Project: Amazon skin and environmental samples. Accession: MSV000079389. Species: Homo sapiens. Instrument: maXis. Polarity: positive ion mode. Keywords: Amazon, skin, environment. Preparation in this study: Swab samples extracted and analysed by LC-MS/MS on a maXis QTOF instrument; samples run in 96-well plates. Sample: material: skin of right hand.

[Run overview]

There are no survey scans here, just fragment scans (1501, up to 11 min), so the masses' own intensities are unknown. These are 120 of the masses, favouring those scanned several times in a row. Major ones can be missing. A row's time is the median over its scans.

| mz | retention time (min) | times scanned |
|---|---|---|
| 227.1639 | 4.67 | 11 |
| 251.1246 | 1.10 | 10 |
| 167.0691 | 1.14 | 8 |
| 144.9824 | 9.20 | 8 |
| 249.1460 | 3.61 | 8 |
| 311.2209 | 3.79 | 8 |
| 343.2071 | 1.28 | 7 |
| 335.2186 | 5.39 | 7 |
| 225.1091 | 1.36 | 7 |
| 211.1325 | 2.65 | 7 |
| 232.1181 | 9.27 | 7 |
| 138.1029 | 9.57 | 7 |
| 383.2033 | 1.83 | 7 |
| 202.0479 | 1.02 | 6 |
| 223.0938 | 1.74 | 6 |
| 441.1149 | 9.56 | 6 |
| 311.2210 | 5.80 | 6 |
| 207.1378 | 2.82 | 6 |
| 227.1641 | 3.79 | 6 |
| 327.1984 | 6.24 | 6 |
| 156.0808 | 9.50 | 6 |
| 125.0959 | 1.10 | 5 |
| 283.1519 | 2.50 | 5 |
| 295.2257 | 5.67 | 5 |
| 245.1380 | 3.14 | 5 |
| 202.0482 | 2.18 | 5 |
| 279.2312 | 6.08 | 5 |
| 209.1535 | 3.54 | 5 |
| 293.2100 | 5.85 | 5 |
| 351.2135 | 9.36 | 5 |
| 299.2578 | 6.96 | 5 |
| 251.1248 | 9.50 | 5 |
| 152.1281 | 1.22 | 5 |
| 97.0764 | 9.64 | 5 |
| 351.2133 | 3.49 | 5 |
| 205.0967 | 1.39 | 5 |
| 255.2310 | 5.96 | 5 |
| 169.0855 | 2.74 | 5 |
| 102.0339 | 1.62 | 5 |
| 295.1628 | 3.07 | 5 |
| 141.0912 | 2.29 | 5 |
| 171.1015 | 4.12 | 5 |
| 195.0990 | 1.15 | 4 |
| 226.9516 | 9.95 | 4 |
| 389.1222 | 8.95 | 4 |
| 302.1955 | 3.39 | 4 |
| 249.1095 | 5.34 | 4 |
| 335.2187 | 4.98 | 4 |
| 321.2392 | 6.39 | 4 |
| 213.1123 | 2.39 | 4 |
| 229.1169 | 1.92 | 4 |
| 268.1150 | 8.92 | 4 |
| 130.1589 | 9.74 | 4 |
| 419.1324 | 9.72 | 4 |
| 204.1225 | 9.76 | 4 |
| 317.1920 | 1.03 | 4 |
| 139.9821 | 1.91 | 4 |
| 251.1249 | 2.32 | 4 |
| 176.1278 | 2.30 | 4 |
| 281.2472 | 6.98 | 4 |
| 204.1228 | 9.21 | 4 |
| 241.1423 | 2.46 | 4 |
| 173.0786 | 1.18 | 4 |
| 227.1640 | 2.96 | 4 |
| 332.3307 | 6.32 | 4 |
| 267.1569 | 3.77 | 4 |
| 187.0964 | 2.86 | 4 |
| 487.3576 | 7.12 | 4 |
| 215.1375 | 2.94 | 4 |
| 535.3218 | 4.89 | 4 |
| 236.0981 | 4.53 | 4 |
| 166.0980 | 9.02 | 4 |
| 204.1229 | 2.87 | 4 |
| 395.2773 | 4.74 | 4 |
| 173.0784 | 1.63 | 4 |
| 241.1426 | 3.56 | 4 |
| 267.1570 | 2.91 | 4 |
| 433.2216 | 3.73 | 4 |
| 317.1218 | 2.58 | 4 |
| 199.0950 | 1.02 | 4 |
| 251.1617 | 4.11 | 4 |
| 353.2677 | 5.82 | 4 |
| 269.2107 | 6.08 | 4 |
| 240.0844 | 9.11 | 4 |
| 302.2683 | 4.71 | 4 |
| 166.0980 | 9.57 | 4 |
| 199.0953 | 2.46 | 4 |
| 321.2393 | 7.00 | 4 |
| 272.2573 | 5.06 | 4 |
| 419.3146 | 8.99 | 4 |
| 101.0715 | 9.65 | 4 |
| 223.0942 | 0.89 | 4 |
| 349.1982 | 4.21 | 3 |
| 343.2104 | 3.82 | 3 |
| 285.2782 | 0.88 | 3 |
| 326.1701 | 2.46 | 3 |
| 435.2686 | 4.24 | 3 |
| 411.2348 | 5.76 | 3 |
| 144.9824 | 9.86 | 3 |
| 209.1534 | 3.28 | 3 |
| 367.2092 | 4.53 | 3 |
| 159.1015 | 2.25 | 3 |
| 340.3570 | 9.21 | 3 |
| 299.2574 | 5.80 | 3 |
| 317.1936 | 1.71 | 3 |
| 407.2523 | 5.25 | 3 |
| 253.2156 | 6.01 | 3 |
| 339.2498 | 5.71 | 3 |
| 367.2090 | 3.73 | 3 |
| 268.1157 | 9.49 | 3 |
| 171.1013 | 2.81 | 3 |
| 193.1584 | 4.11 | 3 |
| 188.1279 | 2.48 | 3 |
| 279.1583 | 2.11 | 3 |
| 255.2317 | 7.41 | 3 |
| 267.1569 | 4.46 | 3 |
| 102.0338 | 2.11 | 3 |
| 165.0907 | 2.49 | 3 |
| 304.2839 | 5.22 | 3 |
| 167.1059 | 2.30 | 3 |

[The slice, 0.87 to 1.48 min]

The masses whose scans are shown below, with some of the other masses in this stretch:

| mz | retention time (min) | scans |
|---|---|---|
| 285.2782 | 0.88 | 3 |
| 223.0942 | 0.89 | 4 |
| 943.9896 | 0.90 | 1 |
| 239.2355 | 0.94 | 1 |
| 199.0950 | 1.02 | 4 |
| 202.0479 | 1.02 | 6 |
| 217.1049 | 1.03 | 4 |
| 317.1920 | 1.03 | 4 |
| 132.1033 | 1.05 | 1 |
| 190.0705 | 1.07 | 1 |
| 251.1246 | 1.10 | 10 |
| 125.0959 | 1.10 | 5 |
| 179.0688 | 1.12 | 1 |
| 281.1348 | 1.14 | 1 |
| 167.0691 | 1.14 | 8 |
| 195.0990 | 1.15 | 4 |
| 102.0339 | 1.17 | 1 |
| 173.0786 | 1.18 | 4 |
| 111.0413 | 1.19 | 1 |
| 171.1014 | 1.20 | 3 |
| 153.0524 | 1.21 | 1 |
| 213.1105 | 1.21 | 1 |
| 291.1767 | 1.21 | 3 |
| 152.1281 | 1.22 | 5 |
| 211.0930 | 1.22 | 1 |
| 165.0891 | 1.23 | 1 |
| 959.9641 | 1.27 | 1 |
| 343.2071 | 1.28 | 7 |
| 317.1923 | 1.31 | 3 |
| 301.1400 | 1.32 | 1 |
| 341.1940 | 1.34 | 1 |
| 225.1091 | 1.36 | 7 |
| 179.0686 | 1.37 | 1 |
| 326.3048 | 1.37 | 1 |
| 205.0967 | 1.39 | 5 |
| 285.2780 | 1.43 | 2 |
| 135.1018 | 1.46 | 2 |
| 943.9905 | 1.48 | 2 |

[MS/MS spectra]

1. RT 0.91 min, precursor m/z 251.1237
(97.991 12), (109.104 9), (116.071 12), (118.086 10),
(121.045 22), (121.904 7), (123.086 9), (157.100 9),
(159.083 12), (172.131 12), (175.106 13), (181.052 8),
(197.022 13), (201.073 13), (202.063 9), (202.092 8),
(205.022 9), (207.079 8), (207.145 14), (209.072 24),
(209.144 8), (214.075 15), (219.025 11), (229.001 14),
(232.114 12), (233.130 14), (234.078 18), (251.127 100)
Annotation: By mass alone: 118.086 C5H12NO2+, 116.071 C5H10NO2+. Formula: undetermined. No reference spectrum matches.

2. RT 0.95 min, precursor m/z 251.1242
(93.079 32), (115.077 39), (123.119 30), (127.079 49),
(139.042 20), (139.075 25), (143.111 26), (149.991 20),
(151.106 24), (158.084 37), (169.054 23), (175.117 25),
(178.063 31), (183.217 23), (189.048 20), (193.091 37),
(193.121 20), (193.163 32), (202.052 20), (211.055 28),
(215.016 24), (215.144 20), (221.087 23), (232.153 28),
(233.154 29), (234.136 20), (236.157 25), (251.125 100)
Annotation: Tentative composition C12H20NaO4+. A better scan would help confirm this. Much of the strong signal is not assigned to this ion.

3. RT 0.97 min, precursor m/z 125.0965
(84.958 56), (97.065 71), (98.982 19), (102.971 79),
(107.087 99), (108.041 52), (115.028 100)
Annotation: Losses from the precursor: H2O to 107.087, C2H4 to 97.065. Formula: undetermined. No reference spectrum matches.

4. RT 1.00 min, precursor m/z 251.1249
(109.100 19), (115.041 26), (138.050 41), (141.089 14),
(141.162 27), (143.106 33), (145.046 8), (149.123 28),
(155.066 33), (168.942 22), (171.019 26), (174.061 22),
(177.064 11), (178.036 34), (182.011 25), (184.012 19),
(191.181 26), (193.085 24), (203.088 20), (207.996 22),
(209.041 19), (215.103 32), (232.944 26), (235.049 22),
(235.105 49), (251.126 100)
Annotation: Tentative composition C12H20NaO4+. A better scan would help confirm this. Much of the strong signal is not assigned to this ion.

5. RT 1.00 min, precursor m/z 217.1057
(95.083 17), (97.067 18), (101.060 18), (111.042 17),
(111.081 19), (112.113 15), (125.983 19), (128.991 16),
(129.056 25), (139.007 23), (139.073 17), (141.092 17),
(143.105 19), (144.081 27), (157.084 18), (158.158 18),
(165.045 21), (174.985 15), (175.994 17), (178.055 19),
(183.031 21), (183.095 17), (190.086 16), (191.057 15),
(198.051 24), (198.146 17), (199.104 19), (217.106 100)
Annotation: Tentative composition C10H17O5+. This spectrum alone may not be enough to confirm it. Much of the strong signal is not assigned to this ion.

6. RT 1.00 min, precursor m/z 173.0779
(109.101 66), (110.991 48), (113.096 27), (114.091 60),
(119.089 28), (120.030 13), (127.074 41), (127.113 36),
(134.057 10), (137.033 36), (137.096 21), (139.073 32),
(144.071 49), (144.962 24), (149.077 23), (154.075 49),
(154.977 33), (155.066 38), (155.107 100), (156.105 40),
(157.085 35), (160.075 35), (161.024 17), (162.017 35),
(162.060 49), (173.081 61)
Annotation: Losses from the precursor: H2O to 155.066. Formula: undetermined. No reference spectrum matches.

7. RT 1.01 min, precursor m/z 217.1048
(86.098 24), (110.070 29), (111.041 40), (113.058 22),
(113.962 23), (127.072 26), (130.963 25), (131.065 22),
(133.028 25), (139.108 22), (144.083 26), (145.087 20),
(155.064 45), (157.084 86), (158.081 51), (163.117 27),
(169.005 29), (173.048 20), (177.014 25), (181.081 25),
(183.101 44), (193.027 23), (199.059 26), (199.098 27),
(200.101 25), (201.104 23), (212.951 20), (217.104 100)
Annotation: Tentative composition C6H13N6O3+.

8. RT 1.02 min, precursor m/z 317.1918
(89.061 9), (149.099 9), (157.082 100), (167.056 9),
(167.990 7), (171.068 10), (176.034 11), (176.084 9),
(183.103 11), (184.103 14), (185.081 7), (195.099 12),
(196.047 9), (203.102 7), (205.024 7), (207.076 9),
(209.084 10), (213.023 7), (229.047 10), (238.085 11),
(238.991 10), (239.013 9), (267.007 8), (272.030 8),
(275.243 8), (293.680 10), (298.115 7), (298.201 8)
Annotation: Formula: undetermined. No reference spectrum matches.

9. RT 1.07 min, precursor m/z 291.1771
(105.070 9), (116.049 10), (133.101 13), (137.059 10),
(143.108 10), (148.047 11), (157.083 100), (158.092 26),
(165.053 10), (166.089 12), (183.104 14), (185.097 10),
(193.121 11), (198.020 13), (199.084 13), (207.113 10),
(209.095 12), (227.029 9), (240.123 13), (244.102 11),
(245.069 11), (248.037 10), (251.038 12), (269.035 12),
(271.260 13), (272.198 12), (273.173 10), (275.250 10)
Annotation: By mass alone: 158.092 C6H12N3O2+, 133.101 C10H13+, 105.070 C8H9+. Formula: undetermined. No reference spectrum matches.

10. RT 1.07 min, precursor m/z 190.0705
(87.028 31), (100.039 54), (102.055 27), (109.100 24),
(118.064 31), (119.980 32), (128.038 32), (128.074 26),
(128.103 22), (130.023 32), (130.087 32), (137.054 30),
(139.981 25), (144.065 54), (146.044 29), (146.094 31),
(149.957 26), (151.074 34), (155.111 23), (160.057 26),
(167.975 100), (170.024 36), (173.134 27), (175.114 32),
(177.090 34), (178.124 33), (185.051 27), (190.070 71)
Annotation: Losses from the precursor: CH2O2 to 144.065. By mass alone: 130.087 C6H12NO2+, 102.055 C4H8NO2+, 100.039 C4H6NO2+. Formula: undetermined. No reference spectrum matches.

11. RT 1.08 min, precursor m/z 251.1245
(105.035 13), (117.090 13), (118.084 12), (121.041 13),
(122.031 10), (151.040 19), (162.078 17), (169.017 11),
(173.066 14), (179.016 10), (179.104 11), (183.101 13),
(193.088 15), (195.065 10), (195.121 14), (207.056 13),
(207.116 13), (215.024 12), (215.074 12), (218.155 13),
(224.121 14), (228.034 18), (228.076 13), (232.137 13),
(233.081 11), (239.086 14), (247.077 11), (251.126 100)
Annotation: Tentative composition C12H20NaO4+. A better scan would help confirm this. Much of the strong signal is not assigned to this ion.

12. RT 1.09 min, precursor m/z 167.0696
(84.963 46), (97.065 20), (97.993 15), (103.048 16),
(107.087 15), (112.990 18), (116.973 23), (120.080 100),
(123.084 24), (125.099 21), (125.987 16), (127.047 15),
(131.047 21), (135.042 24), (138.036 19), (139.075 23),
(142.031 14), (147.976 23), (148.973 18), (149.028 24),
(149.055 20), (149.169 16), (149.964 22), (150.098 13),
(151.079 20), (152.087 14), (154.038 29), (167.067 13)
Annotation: Losses from the precursor: CO to 139.075. By mass alone: 107.087 C8H11+. Formula: undetermined. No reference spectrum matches.

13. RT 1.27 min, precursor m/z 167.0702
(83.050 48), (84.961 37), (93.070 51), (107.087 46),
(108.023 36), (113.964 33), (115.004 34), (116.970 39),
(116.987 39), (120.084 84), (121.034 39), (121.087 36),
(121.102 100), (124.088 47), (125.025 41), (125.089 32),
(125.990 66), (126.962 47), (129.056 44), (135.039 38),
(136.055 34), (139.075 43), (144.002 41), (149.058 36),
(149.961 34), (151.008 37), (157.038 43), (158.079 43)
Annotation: Tentative composition C9H11O3+. Much of the strong signal is not assigned to this ion.

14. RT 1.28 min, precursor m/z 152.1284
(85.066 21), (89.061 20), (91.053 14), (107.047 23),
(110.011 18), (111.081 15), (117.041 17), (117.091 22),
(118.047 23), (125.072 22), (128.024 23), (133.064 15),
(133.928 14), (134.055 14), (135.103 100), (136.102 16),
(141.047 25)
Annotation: Tentative composition C6H18NO3+. Much of the strong signal is not assigned to this ion.

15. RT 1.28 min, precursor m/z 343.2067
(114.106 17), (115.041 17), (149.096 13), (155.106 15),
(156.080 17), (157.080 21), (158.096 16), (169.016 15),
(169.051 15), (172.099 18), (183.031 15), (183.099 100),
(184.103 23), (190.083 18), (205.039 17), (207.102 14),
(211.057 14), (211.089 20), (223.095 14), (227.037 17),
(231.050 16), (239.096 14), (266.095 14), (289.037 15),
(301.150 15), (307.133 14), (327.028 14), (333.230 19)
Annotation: Formula: undetermined. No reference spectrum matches.

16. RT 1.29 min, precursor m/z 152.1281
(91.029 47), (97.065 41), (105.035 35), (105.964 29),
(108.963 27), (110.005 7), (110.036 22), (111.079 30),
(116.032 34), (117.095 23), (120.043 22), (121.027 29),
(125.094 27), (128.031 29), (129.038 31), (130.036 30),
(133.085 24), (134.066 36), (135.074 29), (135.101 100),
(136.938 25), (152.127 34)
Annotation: Tentative composition C6H18NO3+. A better scan would help confirm this. Much of the strong signal is not assigned to this ion.

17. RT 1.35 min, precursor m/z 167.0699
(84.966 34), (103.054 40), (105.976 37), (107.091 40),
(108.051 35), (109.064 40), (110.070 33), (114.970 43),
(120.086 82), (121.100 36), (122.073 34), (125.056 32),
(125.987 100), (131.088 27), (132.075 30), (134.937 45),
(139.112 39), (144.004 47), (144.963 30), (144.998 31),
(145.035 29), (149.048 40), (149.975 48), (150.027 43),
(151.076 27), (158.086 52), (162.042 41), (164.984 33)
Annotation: Tentative composition C9H11O3+. A better scan would help confirm this. Much of the strong signal is not assigned to this ion.

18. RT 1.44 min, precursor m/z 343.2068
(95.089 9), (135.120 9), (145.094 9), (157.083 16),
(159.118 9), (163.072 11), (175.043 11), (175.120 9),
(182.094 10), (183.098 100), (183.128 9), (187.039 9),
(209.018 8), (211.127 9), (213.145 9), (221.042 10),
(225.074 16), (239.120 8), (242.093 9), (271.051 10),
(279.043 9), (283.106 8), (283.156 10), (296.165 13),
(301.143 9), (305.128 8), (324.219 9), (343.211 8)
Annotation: By mass alone: 159.118 C12H15+. Formula: undetermined. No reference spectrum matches.

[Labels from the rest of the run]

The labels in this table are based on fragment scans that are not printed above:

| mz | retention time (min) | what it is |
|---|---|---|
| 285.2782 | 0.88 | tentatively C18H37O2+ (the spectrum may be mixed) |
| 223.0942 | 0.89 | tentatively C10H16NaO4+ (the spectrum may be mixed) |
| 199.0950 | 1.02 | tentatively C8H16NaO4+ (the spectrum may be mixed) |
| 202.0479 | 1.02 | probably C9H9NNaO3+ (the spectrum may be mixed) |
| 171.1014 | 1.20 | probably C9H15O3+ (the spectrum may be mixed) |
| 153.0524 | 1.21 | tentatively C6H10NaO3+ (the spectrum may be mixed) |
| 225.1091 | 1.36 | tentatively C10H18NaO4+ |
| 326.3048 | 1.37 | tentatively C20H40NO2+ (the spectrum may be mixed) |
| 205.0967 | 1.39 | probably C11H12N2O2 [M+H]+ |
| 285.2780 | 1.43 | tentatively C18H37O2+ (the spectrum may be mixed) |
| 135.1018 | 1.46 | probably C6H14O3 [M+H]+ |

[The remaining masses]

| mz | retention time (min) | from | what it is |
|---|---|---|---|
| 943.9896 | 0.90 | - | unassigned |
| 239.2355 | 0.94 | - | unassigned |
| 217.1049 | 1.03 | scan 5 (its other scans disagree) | tentatively C10H17O5+ (the spectrum may be mixed) |
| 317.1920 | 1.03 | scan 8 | unassigned |
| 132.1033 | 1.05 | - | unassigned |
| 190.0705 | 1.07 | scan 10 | unassigned |
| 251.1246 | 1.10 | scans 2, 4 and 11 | tentatively C12H20NaO4+ (the spectrum may be mixed) |
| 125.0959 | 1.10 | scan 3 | unassigned |
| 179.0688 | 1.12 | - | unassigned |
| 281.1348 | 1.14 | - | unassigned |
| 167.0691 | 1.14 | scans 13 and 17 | tentatively C9H11O3+ (the spectrum may be mixed) |
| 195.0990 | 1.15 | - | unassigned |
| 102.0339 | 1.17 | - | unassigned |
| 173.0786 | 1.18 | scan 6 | unassigned |
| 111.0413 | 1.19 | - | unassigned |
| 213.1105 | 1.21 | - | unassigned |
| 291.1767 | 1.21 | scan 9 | unassigned |
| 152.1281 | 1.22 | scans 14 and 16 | tentatively C6H18NO3+ (the spectrum may be mixed) |
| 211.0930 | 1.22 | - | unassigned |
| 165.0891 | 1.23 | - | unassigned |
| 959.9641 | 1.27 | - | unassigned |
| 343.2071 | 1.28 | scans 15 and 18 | unassigned |
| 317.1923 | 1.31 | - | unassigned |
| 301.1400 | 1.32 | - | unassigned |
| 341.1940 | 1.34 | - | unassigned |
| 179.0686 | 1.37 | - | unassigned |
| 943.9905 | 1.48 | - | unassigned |